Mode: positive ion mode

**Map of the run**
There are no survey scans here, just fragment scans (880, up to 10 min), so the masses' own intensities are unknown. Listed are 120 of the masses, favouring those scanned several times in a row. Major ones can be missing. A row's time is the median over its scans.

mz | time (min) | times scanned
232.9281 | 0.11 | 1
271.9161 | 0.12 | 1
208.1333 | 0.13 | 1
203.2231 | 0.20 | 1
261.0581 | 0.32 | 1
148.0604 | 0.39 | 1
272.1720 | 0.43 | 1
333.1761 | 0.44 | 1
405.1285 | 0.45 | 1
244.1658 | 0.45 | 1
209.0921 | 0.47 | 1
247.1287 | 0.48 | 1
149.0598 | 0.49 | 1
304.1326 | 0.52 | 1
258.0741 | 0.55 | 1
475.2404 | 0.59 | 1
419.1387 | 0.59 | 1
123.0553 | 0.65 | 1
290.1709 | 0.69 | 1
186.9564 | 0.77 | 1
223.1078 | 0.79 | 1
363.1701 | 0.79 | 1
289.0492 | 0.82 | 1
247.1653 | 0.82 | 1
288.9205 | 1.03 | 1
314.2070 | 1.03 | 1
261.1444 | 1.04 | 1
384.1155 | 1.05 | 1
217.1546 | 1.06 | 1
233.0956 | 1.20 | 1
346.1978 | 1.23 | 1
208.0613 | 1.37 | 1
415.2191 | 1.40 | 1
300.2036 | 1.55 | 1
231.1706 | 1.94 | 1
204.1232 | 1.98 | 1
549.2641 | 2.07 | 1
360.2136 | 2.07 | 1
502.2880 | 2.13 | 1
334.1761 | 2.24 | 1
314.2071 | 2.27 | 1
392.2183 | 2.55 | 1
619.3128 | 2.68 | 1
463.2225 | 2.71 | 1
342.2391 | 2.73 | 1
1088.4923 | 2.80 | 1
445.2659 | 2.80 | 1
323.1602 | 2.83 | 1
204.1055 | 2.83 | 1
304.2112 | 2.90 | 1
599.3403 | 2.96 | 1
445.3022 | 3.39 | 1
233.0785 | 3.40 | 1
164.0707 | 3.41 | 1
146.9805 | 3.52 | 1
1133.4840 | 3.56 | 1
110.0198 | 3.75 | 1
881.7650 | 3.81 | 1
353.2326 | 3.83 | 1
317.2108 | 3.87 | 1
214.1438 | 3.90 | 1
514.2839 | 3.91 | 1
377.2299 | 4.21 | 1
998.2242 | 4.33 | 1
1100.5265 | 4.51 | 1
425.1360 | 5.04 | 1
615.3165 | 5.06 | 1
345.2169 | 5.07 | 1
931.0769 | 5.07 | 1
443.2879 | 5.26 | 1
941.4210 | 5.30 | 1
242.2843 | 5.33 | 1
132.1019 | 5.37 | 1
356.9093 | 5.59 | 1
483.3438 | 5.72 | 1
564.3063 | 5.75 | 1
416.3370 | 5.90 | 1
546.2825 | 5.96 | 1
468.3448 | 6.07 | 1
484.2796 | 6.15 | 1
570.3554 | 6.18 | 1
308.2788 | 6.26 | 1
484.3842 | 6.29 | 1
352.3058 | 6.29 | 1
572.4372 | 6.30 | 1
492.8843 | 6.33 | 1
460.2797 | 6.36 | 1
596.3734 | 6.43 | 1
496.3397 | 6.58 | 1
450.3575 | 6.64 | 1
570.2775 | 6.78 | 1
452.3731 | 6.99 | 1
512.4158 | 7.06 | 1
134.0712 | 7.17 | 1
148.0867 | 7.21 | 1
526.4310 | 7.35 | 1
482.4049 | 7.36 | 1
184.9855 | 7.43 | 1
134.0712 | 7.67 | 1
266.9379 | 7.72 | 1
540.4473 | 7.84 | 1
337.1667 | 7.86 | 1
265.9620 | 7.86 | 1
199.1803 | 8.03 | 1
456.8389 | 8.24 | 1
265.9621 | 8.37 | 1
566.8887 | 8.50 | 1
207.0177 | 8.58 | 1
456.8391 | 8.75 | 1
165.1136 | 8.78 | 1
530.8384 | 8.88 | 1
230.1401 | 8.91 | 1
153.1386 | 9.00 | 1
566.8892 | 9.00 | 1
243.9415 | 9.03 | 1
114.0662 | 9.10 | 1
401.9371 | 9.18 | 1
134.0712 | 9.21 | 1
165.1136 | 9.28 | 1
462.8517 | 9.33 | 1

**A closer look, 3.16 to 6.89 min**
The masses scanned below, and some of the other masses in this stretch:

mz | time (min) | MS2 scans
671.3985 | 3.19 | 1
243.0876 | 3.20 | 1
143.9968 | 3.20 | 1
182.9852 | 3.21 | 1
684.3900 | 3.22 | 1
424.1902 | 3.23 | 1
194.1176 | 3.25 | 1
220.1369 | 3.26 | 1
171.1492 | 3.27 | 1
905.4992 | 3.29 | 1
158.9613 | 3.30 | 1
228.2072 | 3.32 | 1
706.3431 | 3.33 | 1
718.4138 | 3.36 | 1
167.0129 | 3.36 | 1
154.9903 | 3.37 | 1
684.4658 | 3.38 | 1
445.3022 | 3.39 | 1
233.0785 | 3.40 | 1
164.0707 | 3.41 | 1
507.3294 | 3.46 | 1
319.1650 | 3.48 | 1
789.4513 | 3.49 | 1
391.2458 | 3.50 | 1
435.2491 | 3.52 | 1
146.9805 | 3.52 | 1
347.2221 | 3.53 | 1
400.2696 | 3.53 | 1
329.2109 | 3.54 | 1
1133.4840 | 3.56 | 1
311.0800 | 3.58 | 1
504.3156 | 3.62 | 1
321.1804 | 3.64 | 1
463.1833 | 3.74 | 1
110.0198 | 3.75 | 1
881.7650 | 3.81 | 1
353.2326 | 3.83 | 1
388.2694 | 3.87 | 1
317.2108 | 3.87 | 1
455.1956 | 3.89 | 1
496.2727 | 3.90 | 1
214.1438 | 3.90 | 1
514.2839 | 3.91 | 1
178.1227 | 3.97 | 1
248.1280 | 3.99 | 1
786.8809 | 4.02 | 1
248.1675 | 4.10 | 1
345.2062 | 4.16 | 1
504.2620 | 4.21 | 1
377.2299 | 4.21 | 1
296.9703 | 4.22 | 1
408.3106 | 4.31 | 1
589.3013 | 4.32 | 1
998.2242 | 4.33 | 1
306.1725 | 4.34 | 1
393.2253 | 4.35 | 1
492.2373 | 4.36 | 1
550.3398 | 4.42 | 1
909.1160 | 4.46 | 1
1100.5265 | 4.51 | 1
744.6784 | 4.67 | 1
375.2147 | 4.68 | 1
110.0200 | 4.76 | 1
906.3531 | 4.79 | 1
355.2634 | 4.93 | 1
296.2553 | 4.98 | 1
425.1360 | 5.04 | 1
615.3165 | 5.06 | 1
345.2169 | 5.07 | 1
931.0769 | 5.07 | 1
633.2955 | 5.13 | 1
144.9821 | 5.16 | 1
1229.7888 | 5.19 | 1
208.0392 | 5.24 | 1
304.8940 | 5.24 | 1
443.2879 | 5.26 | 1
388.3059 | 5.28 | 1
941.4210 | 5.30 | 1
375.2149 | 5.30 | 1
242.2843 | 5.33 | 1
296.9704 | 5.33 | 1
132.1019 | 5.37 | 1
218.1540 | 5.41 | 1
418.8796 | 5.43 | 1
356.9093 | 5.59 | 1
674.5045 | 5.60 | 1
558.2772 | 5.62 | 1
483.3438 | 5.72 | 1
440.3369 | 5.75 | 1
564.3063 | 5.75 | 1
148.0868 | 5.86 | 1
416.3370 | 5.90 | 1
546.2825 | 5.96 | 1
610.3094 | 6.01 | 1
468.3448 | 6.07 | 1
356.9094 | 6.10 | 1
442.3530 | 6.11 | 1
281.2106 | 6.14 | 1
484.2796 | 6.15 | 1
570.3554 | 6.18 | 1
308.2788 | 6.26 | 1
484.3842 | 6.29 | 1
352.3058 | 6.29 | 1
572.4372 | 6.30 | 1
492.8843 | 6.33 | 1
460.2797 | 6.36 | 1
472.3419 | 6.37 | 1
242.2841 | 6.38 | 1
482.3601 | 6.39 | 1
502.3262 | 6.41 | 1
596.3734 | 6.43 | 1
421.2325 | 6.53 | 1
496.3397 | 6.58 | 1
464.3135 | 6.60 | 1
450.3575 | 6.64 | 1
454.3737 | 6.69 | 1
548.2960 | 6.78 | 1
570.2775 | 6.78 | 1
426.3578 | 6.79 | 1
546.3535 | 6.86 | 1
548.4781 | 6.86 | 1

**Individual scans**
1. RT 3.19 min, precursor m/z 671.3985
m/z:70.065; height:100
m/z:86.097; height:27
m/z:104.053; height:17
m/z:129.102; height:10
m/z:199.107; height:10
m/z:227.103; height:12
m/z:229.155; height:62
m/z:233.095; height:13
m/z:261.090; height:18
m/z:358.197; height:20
Fragments with one fitting formula: 129.102 C6H13N2O+, 86.097 C5H12N+, 70.065 C4H8N+. No confident formula. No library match.

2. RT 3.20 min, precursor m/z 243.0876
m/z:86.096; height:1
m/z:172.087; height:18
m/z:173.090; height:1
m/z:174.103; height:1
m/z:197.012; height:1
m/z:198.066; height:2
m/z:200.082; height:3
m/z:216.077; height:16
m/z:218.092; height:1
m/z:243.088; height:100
[M+H]+, C12H10N4O2, Cc1cc2nc3nc(O)nc(O)c3nc2cc1C, lumichrome [level 2]. Class: Organoheterocyclic compounds > Pteridines and derivatives.
Assigned peaks: m/z 243.088 C12H11N4O2+ precursor; m/z 216.077 C11H10N3O2+; m/z 200.082 C11H10N3O+; m/z 198.066 C11H8N3O+; m/z 172.087 C10H10N3+

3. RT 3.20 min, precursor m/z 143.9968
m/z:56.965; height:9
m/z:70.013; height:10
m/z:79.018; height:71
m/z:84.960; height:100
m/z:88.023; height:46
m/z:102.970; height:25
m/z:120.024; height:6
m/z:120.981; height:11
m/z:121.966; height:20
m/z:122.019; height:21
Likely inorganic or metal-containing ion. This scan alone may not settle the call. Estimated probability 0.78.

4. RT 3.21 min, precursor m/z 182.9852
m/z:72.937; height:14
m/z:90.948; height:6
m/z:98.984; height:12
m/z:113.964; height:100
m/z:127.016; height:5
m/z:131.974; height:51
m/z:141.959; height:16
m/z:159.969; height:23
Likely inorganic or metal-containing ion. Estimated probability 0.80.

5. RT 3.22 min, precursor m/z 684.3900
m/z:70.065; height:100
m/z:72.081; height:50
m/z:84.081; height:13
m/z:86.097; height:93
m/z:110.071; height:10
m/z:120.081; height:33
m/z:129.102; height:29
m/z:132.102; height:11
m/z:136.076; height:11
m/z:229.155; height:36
Ion formula C31H54N7O10+; adduct and structure open. This scan alone may not settle the call. Estimated probability 0.91.
Assigned peaks: m/z 229.155 C11H21N2O3+; m/z 136.076 C8H10NO+; m/z 132.102 C6H14NO2+; m/z 129.102 C6H13N2O+; m/z 120.081 C8H10N+; m/z 110.071 C5H8N3+; m/z 86.097 C5H12N+; m/z 84.081 C5H10N+; m/z 72.081 C4H10N+; m/z 70.065 C4H8N+

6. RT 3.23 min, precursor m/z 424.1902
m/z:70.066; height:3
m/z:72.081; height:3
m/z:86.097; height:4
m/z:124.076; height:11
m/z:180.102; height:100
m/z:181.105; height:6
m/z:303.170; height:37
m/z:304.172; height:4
Ranked ion formulas (unconfirmed): C20H30N3O5S+, score 0.61. If right, neutral C20H29N3O5S, [M+H]+. Assuming C20H30N3O5S+: fragment formulas: 303.170 C17H23N2O3+, 180.102 C10H14NO2+, 124.076 C7H10NO+, 86.097 C5H12N+. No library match.

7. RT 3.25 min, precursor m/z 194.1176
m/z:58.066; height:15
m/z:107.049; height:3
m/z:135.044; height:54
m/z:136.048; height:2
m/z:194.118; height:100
[M]+ of C11H16NO2; best candidate, uncertain: (4-carboxyphenyl)methyl-trimethylazanium, C[N+](C)(C)Cc1ccc(C(=O)O)cc1. Estimated probability 0.58.
Assigned peaks: m/z 194.118 C11H16NO2+ precursor; m/z 135.044 C8H7O2+; m/z 107.049 C7H7O+; m/z 58.066 C3H8N+
Structure candidates for C11H16NO2 [M]+, most likely first: (4-carboxyphenyl)methyl-trimethylazanium, C[N+](C)(C)Cc1ccc(C(=O)O)cc1 58%; (3-carboxyphenyl)methyl-trimethylazanium, C[N+](C)(C)Cc1cccc(C(=O)O)c1 6%; none of these 36%

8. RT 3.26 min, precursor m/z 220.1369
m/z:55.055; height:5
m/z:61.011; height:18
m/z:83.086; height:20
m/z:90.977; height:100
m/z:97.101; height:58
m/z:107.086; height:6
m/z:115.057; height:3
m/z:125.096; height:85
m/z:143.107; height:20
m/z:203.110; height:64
Ion formula C10H22NO2S+; adduct and structure open. Estimated probability 0.96.
Assigned peaks: m/z 203.110 C10H19O2S+; m/z 143.107 C8H15O2+; m/z 125.096 C8H13O+; m/z 107.086 C8H11+; m/z 97.101 C7H13+; m/z 83.086 C6H11+; m/z 61.011 C2H5S+; m/z 55.055 C4H7+

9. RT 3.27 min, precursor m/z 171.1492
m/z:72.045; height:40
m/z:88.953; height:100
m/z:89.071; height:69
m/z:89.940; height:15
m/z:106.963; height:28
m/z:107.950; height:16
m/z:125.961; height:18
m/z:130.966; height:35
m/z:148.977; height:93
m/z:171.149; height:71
Ion formula C9H19N2O+; adduct and structure open. This scan alone may not settle the call. Much of the strong signal is not assigned to this ion.

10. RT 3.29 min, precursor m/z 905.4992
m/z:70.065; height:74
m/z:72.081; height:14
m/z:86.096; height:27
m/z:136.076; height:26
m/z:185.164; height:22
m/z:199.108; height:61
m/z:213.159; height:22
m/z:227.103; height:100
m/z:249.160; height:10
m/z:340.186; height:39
Fragments with one fitting formula: 136.076 C8H10NO+, 86.096 C5H12N+, 72.081 C4H10N+, 70.065 C4H8N+. No confident formula. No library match.

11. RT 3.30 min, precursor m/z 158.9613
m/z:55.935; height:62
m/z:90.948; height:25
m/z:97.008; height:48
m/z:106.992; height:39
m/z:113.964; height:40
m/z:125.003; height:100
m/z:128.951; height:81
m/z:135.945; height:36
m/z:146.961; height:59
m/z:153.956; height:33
Likely salt cluster ion. Estimated probability 0.80.

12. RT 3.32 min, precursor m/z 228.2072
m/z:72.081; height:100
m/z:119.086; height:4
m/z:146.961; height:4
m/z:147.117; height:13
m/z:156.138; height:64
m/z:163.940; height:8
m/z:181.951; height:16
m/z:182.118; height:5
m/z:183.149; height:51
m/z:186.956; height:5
Best ion formula, uncertain: C12H26N3O+. Estimated probability 0.58.
Assigned peaks: m/z 183.149 C10H19N2O+; m/z 156.138 C9H18NO+; m/z 119.086 C9H11+; m/z 72.081 C4H10N+

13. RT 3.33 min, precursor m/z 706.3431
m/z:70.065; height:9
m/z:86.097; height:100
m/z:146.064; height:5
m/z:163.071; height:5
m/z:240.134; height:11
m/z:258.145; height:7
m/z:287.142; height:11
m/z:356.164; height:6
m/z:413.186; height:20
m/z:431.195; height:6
Fragments with one fitting formula: 86.097 C5H12N+, 70.065 C4H8N+. No confident formula. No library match.

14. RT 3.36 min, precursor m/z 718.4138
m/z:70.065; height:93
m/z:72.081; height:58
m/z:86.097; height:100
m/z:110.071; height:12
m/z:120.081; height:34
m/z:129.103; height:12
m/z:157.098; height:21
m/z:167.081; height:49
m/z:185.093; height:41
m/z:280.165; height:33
C35H56N7O9+; most likely C35H55N7O9 as [M+H]+. No structure assigned. Estimated probability 0.72.
Assigned peaks: m/z 280.165 C14H22N3O3+; m/z 185.093 C8H13N2O3+; m/z 167.081 C8H11N2O2+; m/z 157.098 C7H13N2O2+; m/z 129.103 C6H13N2O+; m/z 120.081 C8H10N+; m/z 110.071 C5H8N3+; m/z 86.097 C5H12N+; m/z 72.081 C4H10N+; m/z 70.065 C4H8N+

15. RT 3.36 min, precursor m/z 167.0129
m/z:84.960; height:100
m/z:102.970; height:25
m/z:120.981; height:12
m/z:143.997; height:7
Likely inorganic or metal-containing ion. Estimated probability 0.80.

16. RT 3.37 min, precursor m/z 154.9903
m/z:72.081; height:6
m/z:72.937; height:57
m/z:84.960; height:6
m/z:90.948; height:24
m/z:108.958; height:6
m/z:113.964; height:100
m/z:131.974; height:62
Likely inorganic or metal-containing ion. Estimated probability 0.80.

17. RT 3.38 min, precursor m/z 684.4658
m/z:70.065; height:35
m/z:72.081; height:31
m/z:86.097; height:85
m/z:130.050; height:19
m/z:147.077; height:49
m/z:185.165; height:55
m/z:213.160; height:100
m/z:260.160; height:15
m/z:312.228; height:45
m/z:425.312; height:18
Best ion formula, uncertain: C33H62N7O8+. Estimated probability 0.54.
Assigned peaks: m/z 312.228 C16H30N3O3+; m/z 213.160 C11H21N2O2+; m/z 185.165 C10H21N2O+; m/z 147.077 C5H11N2O3+; m/z 130.050 C5H8NO3+; m/z 86.097 C5H12N+; m/z 72.081 C4H10N+; m/z 70.065 C4H8N+

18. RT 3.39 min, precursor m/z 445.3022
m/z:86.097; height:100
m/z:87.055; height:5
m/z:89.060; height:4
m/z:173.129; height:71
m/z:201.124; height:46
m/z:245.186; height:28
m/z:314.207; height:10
C21H41N4O6+; most likely C21H40N4O6 as [M+H]+. No structure assigned. Estimated probability 0.99.
Assigned peaks: m/z 314.207 C15H28N3O4+; m/z 245.186 C12H25N2O3+; m/z 201.124 C9H17N2O3+; m/z 173.129 C8H17N2O2+; m/z 87.055 C3H7N2O+; m/z 86.097 C5H12N+

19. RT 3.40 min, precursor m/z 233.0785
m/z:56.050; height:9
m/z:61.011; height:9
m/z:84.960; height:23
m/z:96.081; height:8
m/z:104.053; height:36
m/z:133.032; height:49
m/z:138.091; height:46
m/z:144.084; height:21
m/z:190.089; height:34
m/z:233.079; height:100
Likely inorganic or metal-containing ion. This scan alone may not settle the call. Estimated probability 0.78.

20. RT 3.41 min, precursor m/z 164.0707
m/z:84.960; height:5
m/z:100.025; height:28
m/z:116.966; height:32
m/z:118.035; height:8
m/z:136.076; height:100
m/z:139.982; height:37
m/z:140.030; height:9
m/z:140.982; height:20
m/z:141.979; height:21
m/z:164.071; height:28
Ion formula C9H10NO2+; adduct and structure open. Another ion of the same compound would help confirm this. Much of the strong signal is not assigned to this ion.

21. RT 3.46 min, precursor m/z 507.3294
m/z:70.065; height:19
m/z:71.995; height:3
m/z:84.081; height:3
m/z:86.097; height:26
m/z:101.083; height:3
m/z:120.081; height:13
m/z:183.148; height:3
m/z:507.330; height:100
Fragments with one fitting formula: 120.081 C8H10N+, 86.097 C5H12N+, 84.081 C5H10N+, 70.065 C4H8N+. No confident formula. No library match.

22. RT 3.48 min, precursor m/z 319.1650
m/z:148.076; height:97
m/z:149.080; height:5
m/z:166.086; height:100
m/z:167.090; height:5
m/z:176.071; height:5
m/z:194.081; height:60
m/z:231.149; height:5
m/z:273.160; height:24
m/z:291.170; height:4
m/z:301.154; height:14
C17H23N2O4+; most likely C17H22N2O4 as [M+H]+. No structure assigned. Estimated probability 0.96.
Assigned peaks: m/z 301.154 C17H21N2O3+; m/z 291.170 C16H23N2O3+; m/z 273.160 C16H21N2O2+; m/z 231.149 C14H19N2O+; m/z 194.081 C10H12NO3+; m/z 176.071 C10H10NO2+; m/z 166.086 C9H12NO2+; m/z 148.076 C9H10NO+

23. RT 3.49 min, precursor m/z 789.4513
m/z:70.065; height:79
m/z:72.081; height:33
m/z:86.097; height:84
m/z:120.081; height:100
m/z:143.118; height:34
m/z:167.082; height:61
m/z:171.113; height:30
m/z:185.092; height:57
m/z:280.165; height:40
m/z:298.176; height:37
C38H61N8O10+; most likely C38H60N8O10 as [M+H]+. No structure assigned. Estimated probability 0.95. Likely class: Polypeptides.
Assigned peaks: m/z 298.176 C14H24N3O4+; m/z 280.165 C12H20N6O2+•; m/z 185.092 C8H13N2O3+; m/z 171.113 C8H15N2O2+; m/z 167.082 C8H11N2O2+; m/z 143.118 C7H15N2O+; m/z 120.081 C8H10N+; m/z 86.097 C5H12N+; m/z 72.081 C4H10N+; m/z 70.065 C4H8N+

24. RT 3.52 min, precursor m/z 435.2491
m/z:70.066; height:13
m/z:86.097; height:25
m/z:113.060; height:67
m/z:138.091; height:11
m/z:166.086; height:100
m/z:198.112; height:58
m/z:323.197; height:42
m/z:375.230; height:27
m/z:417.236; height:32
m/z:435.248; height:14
Best ion formula, uncertain: C23H35N2O6+. Estimated probability 0.56.
Assigned peaks: m/z 435.248 C23H35N2O6+ precursor; m/z 323.197 C17H27N2O4+; m/z 198.112 C10H16NO3+; m/z 166.086 C9H12NO2+; m/z 138.091 C8H12NO+; m/z 113.060 C6H9O2+; m/z 86.097 C5H12N+; m/z 70.066 C4H8N+

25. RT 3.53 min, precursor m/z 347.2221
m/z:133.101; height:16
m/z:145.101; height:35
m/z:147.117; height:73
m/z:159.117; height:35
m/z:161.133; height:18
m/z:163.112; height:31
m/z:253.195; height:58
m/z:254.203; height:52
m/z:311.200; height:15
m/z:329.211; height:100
Ion formula C21H31O4+; adduct and structure open. Estimated probability 0.99. Likely class: Steroids and steroid derivatives.
Assigned peaks: m/z 329.211 C21H29O3+; m/z 311.200 C21H27O2+; m/z 254.203 C19H26+•; m/z 253.195 C19H25+; m/z 163.112 C11H15O+; m/z 161.133 C12H17+; m/z 159.117 C12H15+; m/z 147.117 C11H15+; m/z 145.101 C11H13+; m/z 133.101 C10H13+

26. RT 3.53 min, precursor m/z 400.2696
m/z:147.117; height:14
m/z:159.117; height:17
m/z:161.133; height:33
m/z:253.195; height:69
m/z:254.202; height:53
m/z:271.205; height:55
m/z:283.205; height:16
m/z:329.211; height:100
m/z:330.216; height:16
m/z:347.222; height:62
[M+NH4]+ of C21H34O6; a weak lead is CC12CCC(O)CC1CCC1C2C(O)CC2(C)C1CCC2(O)C(O)C(=O)O or something close to it. Estimated probability 0.52. Likely class: Steroids and steroid derivatives.
Assigned peaks: m/z 347.222 C21H31O4+; m/z 329.211 C21H29O3+; m/z 283.205 C20H27O+; m/z 271.205 C19H27O+; m/z 254.202 C19H26+•; m/z 253.195 C19H25+; m/z 161.133 C12H17+; m/z 159.117 C12H15+; m/z 147.117 C11H15+
Structure candidates for C21H34O6 [M+NH4]+, most likely first: CC12CCC(O)CC1CCC1C2C(O)CC2(C)C1CCC2(O)C(O)C(=O)O 25%; none of these 75%

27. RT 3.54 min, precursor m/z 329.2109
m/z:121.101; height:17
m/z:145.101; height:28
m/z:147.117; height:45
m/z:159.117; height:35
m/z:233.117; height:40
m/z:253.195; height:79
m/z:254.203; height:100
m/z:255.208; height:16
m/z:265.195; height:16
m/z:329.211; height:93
Ion formula C21H29O3+; adduct and structure open. Estimated probability 1.00. Likely class: Steroids and steroid derivatives.
Assigned peaks: m/z 329.211 C21H29O3+ precursor; m/z 265.195 C20H25+; m/z 254.203 C19H26+•; m/z 253.195 C19H25+; m/z 233.117 C14H17O3+; m/z 159.117 C12H15+; m/z 147.117 C11H15+; m/z 145.101 C11H13+; m/z 121.101 C9H13+

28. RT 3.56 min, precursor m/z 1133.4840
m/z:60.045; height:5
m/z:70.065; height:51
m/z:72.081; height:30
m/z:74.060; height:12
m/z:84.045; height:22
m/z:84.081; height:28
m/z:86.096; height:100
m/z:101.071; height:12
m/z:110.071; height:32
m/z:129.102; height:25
Fragments with one fitting formula: 129.102 C6H13N2O+, 110.071 C5H8N3+, 101.071 C4H9N2O+, 86.096 C5H12N+, 84.081 C5H10N+, 84.045 C4H6NO+, 74.060 C3H8NO+, 72.081 C4H10N+, 70.065 C4H8N+, 60.045 C2H6NO+. No confident formula. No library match.

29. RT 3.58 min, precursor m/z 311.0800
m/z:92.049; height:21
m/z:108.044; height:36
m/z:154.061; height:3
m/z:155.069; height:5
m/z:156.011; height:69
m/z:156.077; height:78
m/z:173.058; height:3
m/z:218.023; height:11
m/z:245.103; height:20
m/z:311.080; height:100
Level 2: Sulfadimethoxine | C12H14N4O4S | [M+H]+ | COc1cc(NS(=O)(=O)c2ccc(N)cc2)nc(OC)n1 Ambiguous: Sulfadoxine (COc1ncnc(NS(=O)(=O)c2ccc(N)cc2)c1OC) fits too. Belongs to Benzene and substituted derivatives.
Assigned peaks: m/z 311.080 C12H15N4O4S+ precursor; m/z 245.103 C12H13N4O2+; m/z 218.023 C6H8N3O4S+; m/z 156.077 C6H10N3O2+; m/z 156.011 C6H6NO2S+; m/z 154.061 C6H8N3O2+; m/z 108.044 C6H6NO+; m/z 92.049 C6H6N+

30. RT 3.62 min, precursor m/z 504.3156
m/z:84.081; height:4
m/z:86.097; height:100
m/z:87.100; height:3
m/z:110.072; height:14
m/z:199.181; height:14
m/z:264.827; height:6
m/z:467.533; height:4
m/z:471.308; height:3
Fragments with one fitting formula: 110.072 C5H8N3+, 86.097 C5H12N+. No confident formula. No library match.

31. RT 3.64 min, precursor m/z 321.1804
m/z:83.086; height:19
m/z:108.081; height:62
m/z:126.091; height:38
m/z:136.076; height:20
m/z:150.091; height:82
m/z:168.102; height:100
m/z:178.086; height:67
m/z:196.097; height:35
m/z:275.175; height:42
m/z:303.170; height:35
C17H25N2O4+; most likely C17H24N2O4 as [M+H]+. No structure assigned. Estimated probability 0.92.
Assigned peaks: m/z 303.170 C17H23N2O3+; m/z 275.175 C16H23N2O2+; m/z 196.097 C10H14NO3+; m/z 178.086 C10H12NO2+; m/z 168.102 C9H14NO2+; m/z 150.091 C9H12NO+; m/z 136.076 C8H10NO+; m/z 126.091 C7H12NO+; m/z 108.081 C7H10N+; m/z 83.086 C6H11+

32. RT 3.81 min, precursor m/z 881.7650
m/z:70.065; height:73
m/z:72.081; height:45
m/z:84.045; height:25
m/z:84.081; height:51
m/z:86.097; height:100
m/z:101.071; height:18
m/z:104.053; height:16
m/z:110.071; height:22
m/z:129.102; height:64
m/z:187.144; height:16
Fragments with one fitting formula: 129.102 C6H13N2O+, 110.071 C5H8N3+, 101.071 C4H9N2O+, 86.097 C5H12N+, 84.081 C5H10N+, 84.045 C4H6NO+, 72.081 C4H10N+, 70.065 C4H8N+. No confident formula. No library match.

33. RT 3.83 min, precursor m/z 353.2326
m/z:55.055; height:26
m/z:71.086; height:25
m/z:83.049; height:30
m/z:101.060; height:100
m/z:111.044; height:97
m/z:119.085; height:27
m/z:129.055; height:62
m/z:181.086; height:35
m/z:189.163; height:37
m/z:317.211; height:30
Ion formula C20H33O5+; adduct and structure open. Estimated probability 1.00.
Assigned peaks: m/z 317.211 C20H29O3+; m/z 189.163 C14H21+; m/z 181.086 C10H13O3+; m/z 129.055 C6H9O3+; m/z 119.085 C9H11+; m/z 111.044 C6H7O2+; m/z 101.060 C5H9O2+; m/z 83.049 C5H7O+; m/z 71.086 C5H11+; m/z 55.055 C4H7+

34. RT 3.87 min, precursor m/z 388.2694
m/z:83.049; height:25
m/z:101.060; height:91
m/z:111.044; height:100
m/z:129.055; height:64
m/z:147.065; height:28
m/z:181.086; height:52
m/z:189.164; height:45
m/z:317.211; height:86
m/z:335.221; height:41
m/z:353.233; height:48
[M+NH4]+ of C20H34O6; best candidate, uncertain: 6-keto-PGF1a, CCCCCC(O)C=CC1C(O)CC(O)C1CC(=O)CCCCC(=O)O. Estimated probability 0.60. Likely class: Fatty Acyls.
Assigned peaks: m/z 353.233 C20H33O5+; m/z 335.221 C20H31O4+; m/z 317.211 C20H29O3+; m/z 189.164 C14H21+; m/z 181.086 C10H13O3+; m/z 147.065 C6H11O4+; m/z 129.055 C6H9O3+; m/z 111.044 C6H7O2+; m/z 101.060 C5H9O2+; m/z 83.049 C5H7O+
Structure candidates for C20H34O6 [M+NH4]+, most likely first: 6-keto-PGF1a, CCCCCC(O)C=CC1C(O)CC(O)C1CC(=O)CCCCC(=O)O 60%; CCCCCC(O)C=CC1C(O)CC2OC(C(O)CCCC(=O)O)CC21 5%; CCCCCC=CCC(O)C=CC(O)C1CC(O)C(CCCC(=O)O)O1 4%; none of these 31%

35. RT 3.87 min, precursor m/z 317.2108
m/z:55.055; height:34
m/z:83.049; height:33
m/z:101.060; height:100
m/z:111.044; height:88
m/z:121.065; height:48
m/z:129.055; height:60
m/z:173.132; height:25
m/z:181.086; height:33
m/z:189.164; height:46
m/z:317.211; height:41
Ion formula C20H29O3+; adduct and structure open. Estimated probability 1.00.
Assigned peaks: m/z 317.211 C20H29O3+ precursor; m/z 189.164 C14H21+; m/z 181.086 C10H13O3+; m/z 173.132 C13H17+; m/z 129.055 C6H9O3+; m/z 121.065 C8H9O+; m/z 111.044 C6H7O2+; m/z 101.060 C5H9O2+; m/z 83.049 C5H7O+; m/z 55.055 C4H7+

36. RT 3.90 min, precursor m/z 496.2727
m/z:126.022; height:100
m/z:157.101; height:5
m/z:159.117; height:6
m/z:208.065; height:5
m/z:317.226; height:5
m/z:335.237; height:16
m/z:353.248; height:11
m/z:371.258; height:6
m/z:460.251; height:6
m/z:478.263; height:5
C26H42NO6S+; most likely C26H41NO6S as [M+H]+. No structure assigned. Estimated probability 0.84. Likely class: Steroids and steroid derivatives.
Assigned peaks: m/z 478.263 C26H40NO5S+; m/z 460.251 C26H38NO4S+; m/z 371.258 C24H35O3+; m/z 353.248 C24H33O2+; m/z 335.237 C24H31O+; m/z 317.226 C24H29+; m/z 208.065 C7H14NO4S+; m/z 159.117 C12H15+; m/z 157.101 C12H13+; m/z 126.022 C2H8NO3S+

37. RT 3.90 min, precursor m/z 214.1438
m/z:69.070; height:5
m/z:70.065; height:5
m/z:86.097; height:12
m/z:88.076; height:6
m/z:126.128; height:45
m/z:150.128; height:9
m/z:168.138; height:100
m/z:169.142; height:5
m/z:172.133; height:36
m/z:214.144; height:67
C11H20NO3+; most likely C11H19NO3 as [M+H]+. No structure assigned. Estimated probability 0.97. Likely class: Carboxylic acids and derivatives.
Assigned peaks: m/z 214.144 C11H20NO3+ precursor; m/z 172.133 C9H18NO2+; m/z 168.138 C10H18NO+; m/z 150.128 C10H16N+; m/z 126.128 C8H16N+; m/z 88.076 C4H10NO+; m/z 86.097 C5H12N+; m/z 70.065 C4H8N+; m/z 69.070 C5H9+
Structure candidates for C11H19NO3 [M+H]+, most likely first: 4-methyl-2-[[(Z)-4-oxopent-2-en-2-yl]amino]pentanoic acid, CC(=O)C=C(C)NC(CC(C)C)C(=O)O 30%; CCC(C)C(NC(C)=CC(C)=O)C(=O)O (in silico) 3%; none of these 67%

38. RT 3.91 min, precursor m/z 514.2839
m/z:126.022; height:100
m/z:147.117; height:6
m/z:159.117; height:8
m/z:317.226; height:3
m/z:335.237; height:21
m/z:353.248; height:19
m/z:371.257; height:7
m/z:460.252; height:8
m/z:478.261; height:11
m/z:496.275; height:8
Level 3: related to the [M+H-H2O]+ ion of taurohyocholic acid, CC(CCC(=O)NCCS(=O)(=O)O)C1CCC2C3C(O)C(O)C4CC(O)CCC4(C)C3CCC12C, with +O (+15.9949 Da). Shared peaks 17, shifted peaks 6. That gives C26H44NO7S+. Reads as an extra oxygen (hydroxylated or oxidized form). Treat the relationship as a lead only.
Assigned peaks: m/z 478.261 C26H40NO5S+; m/z 371.257 C24H35O3+; m/z 353.248 C24H33O2+; m/z 335.237 C24H31O+; m/z 159.117 C12H15+; m/z 147.117 C11H15+; m/z 126.022 C2H8NO3S+

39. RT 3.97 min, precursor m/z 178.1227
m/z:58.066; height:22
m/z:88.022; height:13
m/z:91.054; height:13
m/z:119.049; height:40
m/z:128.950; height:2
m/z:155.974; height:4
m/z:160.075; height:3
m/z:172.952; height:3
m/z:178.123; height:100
Ion formula C11H16NO+; adduct and structure open. Estimated probability 1.00.
Assigned peaks: m/z 178.123 C11H16NO+ precursor; m/z 119.049 C8H7O+; m/z 91.054 C7H7+; m/z 58.066 C3H8N+
Structure candidates for C11H16NO [M]+, most likely first: (3-formylphenyl)methyl-trimethylazanium, C[N+](C)(C)Cc1cccc(C=O)c1 34%; (2-formylphenyl)methyl-trimethylazanium, C[N+](C)(C)Cc1ccccc1C=O 27%; trimethyl(phenacyl)azanium, C[N+](C)(C)CC(=O)c1ccccc1 16%; (4-formylphenyl)methyl-trimethylazanium, C[N+](C)(C)Cc1ccc(C=O)cc1 4%; none of these 19%

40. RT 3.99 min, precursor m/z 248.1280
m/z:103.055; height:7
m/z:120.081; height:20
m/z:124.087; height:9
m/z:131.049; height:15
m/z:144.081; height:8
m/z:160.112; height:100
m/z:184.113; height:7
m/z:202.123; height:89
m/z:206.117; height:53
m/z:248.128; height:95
C14H18NO3+; most likely C14H17NO3 as [M+H]+. No structure assigned. Estimated probability 0.98. Likely class: Carboxylic acids and derivatives.
Assigned peaks: m/z 248.128 C14H18NO3+ precursor; m/z 206.117 C12H16NO2+; m/z 202.123 C13H16NO+; m/z 184.113 C13H14N+; m/z 160.112 C11H14N+; m/z 144.081 C10H10N+; m/z 131.049 C9H7O+; m/z 120.081 C8H10N+; m/z 103.055 C8H7+
Structure candidates for C14H17NO3 [M+H]+, most likely first: 2-(4-oxopent-2-en-2-ylamino)-3-phenylpropanoic acid, CC(=O)C=C(C)NC(Cc1ccccc1)C(=O)O 44%; none of these 56%

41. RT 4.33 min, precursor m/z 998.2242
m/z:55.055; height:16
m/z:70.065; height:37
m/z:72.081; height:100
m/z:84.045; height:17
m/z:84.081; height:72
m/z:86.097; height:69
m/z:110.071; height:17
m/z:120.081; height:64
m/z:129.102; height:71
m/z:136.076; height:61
Fragments with one fitting formula: 136.076 C8H10NO+, 129.102 C6H13N2O+, 120.081 C8H10N+, 110.071 C5H8N3+, 86.097 C5H12N+, 84.081 C5H10N+, 84.045 C4H6NO+, 72.081 C4H10N+, 70.065 C4H8N+, 55.055 C4H7+. No confident formula. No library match.

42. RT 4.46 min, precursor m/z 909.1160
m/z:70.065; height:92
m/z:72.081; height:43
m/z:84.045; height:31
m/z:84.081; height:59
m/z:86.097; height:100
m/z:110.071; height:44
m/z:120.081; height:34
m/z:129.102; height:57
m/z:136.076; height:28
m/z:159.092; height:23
Fragments with one fitting formula: 159.092 C10H11N2+, 136.076 C8H10NO+, 129.102 C6H13N2O+, 120.081 C8H10N+, 110.071 C5H8N3+, 86.097 C5H12N+, 84.081 C5H10N+, 84.045 C4H6NO+, 72.081 C4H10N+, 70.065 C4H8N+. No confident formula. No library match.

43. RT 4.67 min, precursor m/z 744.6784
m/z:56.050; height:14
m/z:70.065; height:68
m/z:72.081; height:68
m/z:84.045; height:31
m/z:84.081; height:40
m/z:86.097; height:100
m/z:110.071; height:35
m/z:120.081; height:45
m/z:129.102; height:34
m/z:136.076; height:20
Fragments with one fitting formula: 136.076 C8H10NO+, 129.102 C6H13N2O+, 120.081 C8H10N+, 110.071 C5H8N3+, 86.097 C5H12N+, 84.081 C5H10N+, 84.045 C4H6NO+, 72.081 C4H10N+, 70.065 C4H8N+, 56.050 C3H6N+. No confident formula. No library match.

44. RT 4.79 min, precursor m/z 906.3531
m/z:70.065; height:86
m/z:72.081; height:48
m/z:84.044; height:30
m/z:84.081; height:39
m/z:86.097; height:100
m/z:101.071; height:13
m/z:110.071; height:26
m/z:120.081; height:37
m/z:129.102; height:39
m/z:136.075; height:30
Fragments with one fitting formula: 136.075 C8H10NO+, 129.102 C6H13N2O+, 120.081 C8H10N+, 110.071 C5H8N3+, 101.071 C4H9N2O+, 86.097 C5H12N+, 84.081 C5H10N+, 84.044 C4H6NO+, 72.081 C4H10N+, 70.065 C4H8N+. No confident formula. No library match.

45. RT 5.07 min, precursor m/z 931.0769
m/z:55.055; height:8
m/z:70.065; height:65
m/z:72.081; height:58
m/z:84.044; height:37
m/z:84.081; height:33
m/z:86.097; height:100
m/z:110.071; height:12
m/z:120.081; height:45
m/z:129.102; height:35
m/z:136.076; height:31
Fragments with one fitting formula: 136.076 C8H10NO+, 129.102 C6H13N2O+, 120.081 C8H10N+, 110.071 C5H8N3+, 86.097 C5H12N+, 84.081 C5H10N+, 84.044 C4H6NO+, 72.081 C4H10N+, 70.065 C4H8N+, 55.055 C4H7+. No confident formula. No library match.

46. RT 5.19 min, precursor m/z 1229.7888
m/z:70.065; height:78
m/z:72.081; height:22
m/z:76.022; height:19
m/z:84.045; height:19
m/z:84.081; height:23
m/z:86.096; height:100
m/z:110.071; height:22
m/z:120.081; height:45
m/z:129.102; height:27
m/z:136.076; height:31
Best ion formula, uncertain: C61H105N12O14+. Estimated probability 0.52.
Assigned peaks: m/z 136.076 C8H10NO+; m/z 129.102 C6H13N2O+; m/z 120.081 C8H10N+; m/z 110.071 C5H8N3+; m/z 86.096 C5H12N+; m/z 84.081 C5H10N+; m/z 84.045 C4H6NO+; m/z 72.081 C4H10N+; m/z 70.065 C4H8N+

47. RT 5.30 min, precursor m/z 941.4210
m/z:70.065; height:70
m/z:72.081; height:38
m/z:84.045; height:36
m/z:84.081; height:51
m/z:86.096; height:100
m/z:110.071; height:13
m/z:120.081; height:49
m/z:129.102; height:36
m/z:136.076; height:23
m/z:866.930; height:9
Fragments with one fitting formula: 136.076 C8H10NO+, 129.102 C6H13N2O+, 120.081 C8H10N+, 110.071 C5H8N3+, 86.096 C5H12N+, 84.081 C5H10N+, 84.045 C4H6NO+, 72.081 C4H10N+, 70.065 C4H8N+. No confident formula. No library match.

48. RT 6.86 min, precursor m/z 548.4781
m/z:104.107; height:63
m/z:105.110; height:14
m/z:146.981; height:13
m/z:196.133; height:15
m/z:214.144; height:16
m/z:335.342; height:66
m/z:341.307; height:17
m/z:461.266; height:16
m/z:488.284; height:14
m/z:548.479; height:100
Fragments with one fitting formula: 104.107 C5H14NO+. Ranked ion formulas (unconfirmed): C33H62N3O3+, score 0.30. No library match.

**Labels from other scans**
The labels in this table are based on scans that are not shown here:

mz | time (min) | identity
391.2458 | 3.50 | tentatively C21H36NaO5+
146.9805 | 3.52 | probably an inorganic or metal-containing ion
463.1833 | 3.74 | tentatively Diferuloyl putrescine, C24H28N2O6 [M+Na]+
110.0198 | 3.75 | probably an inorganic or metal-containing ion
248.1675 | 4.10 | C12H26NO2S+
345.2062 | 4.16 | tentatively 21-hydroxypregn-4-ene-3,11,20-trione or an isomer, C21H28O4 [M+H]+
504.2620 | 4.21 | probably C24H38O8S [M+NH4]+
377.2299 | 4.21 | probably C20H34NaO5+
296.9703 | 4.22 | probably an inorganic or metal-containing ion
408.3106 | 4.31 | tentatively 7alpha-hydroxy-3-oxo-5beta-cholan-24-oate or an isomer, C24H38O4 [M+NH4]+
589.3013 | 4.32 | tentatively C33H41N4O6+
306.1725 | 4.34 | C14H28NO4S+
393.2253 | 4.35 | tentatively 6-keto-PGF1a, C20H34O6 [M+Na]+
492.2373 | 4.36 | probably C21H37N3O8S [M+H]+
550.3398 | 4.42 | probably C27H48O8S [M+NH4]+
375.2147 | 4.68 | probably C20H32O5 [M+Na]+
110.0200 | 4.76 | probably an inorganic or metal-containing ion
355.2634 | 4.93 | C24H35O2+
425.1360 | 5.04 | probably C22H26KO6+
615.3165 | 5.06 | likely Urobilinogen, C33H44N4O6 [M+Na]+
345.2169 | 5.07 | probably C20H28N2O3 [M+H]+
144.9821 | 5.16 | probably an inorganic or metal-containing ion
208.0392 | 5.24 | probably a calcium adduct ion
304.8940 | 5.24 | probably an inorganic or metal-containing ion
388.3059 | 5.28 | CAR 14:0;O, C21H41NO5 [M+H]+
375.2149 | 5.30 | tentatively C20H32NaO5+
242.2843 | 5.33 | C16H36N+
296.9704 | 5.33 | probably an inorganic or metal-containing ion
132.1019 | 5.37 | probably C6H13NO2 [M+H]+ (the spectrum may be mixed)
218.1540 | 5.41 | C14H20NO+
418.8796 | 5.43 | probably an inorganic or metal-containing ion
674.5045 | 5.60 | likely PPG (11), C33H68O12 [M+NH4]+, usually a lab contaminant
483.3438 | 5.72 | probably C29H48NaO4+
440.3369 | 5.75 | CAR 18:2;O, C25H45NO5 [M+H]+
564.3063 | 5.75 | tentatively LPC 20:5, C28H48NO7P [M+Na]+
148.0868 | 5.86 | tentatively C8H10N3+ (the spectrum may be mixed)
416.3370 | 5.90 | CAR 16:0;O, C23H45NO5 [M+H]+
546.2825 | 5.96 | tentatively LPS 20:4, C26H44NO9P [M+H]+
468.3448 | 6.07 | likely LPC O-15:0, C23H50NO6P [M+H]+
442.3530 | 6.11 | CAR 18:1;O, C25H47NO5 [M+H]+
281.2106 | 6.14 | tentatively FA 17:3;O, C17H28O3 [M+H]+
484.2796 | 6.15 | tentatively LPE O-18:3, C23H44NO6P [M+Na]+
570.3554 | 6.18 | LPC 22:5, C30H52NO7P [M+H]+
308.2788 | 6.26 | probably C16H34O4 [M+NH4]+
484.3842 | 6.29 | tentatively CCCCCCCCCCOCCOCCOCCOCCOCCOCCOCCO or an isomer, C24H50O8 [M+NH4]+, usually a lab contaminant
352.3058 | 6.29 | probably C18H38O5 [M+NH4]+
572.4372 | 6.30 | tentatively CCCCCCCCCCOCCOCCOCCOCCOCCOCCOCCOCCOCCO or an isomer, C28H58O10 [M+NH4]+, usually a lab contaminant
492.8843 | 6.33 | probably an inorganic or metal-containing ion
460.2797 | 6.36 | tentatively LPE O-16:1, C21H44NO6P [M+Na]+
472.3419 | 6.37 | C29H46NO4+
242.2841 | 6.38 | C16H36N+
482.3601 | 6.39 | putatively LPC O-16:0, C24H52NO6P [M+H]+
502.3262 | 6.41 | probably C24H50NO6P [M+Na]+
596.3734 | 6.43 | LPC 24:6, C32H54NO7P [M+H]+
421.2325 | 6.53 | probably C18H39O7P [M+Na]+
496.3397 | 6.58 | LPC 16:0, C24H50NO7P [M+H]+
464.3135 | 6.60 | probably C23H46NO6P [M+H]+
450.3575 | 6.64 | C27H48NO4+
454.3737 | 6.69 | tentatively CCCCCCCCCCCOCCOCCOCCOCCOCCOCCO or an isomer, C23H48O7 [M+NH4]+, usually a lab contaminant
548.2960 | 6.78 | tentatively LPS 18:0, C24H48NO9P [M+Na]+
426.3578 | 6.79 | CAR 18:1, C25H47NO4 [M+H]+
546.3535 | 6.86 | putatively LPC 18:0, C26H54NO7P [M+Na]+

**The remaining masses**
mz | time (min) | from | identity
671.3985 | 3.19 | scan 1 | unknown
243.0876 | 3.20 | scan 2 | putatively lumichrome, C12H10N4O2 [M+H]+
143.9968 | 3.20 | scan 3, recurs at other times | probably an inorganic or metal-containing ion (perhaps background, or a peak's tail)
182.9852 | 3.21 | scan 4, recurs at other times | probably an inorganic or metal-containing ion (perhaps background, or a peak's tail)
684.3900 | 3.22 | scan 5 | probably C31H54N7O10+
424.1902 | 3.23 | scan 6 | unknown
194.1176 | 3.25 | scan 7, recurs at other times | tentatively (4-carboxyphenyl)methyl-trimethylazanium, C11H16NO2 [M]+, usually a lab contaminant (perhaps background, or a peak's tail)
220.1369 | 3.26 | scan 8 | C10H22NO2S+
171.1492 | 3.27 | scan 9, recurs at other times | probably C9H19N2O+ (the spectrum may be mixed) (perhaps background, or a peak's tail)
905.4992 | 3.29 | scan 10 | unknown
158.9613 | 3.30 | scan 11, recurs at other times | probably a salt cluster ion (perhaps background, or a peak's tail)
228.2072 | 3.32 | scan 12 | tentatively C12H26N3O+
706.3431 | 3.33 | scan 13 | unknown
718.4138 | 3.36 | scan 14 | probably C35H55N7O9 [M+H]+
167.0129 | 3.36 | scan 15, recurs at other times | probably an inorganic or metal-containing ion (perhaps background, or a peak's tail)
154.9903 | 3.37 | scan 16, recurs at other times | probably an inorganic or metal-containing ion (perhaps background, or a peak's tail)
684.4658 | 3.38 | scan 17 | tentatively C33H62N7O8+
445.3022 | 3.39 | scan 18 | probably C21H40N4O6 [M+H]+
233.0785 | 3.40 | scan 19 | probably an inorganic or metal-containing ion
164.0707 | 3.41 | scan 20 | probably C9H10NO2+ (the spectrum may be mixed)
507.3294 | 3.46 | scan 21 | unknown
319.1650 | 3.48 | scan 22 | probably C17H22N2O4 [M+H]+
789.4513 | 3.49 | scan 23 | probably C38H60N8O10 [M+H]+
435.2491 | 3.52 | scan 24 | tentatively C23H35N2O6+
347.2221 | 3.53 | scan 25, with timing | probably [M+H-2H2O]+ of the molecule that gives 400.2696 (C21H34O6)
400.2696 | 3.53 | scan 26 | tentatively CC12CCC(O)CC1CCC1C2C(O)CC2(C)C1CCC2(O)C(O)C(=O)O or an isomer, C21H34O6 [M+NH4]+
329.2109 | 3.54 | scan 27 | C21H29O3+
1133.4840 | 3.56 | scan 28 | unknown
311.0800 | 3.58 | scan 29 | putatively Sulfadimethoxine or an isomer, C12H14N4O4S [M+H]+, often an added standard
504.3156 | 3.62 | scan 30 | unknown
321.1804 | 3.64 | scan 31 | probably C17H24N2O4 [M+H]+
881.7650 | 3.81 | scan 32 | unknown
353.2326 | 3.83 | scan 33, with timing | probably [M+H-H2O]+ of the molecule that gives 388.2694 (tentatively 6-keto-PGF1a)
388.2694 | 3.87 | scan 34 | tentatively 6-keto-PGF1a, C20H34O6 [M+NH4]+
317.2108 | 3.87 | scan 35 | C20H29O3+
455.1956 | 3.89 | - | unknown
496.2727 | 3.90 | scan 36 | probably C26H41NO6S [M+H]+
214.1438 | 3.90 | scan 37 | probably C11H19NO3 [M+H]+
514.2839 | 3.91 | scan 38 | C26H44NO7S+
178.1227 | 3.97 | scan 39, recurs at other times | C11H16NO+ (perhaps background, or a peak's tail)
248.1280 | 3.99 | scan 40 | probably C14H17NO3 [M+H]+
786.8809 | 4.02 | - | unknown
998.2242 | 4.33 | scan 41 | unknown
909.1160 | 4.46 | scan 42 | unknown
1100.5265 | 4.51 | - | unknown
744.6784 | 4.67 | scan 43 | unknown
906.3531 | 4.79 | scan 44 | unknown
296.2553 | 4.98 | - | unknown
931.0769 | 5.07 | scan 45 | unknown
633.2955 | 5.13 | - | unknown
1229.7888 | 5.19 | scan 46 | tentatively C61H105N12O14+
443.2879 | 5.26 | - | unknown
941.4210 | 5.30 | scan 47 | unknown
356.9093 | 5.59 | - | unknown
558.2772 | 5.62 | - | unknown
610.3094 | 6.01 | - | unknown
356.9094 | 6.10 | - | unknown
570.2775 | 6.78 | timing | probably [M+2Na-H]+ of the molecule that gives 548.2960 (tentatively LPS 18:0)
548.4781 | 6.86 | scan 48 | unknown

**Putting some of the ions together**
- At 3.53 min, 2 masses probably come from one molecule, tentatively CC12CCC(O)CC1CCC1C2C(O)CC2(C)C1CCC2(O)C(O)C(=O)O or an isomer (C21H34O6): 400.2696 [M+NH4]+ and 347.2221 [M+H-2H2O]+.
- At 3.87 min, 2 masses probably come from one molecule, tentatively 6-keto-PGF1a (C20H34O6): 388.2694 [M+NH4]+ and 353.2326 [M+H-H2O]+.
- At 6.78 min, 2 masses probably come from one molecule, tentatively LPS 18:0 (C24H48NO9P): 548.2960 [M+Na]+ and 570.2775 [M+2Na-H]+.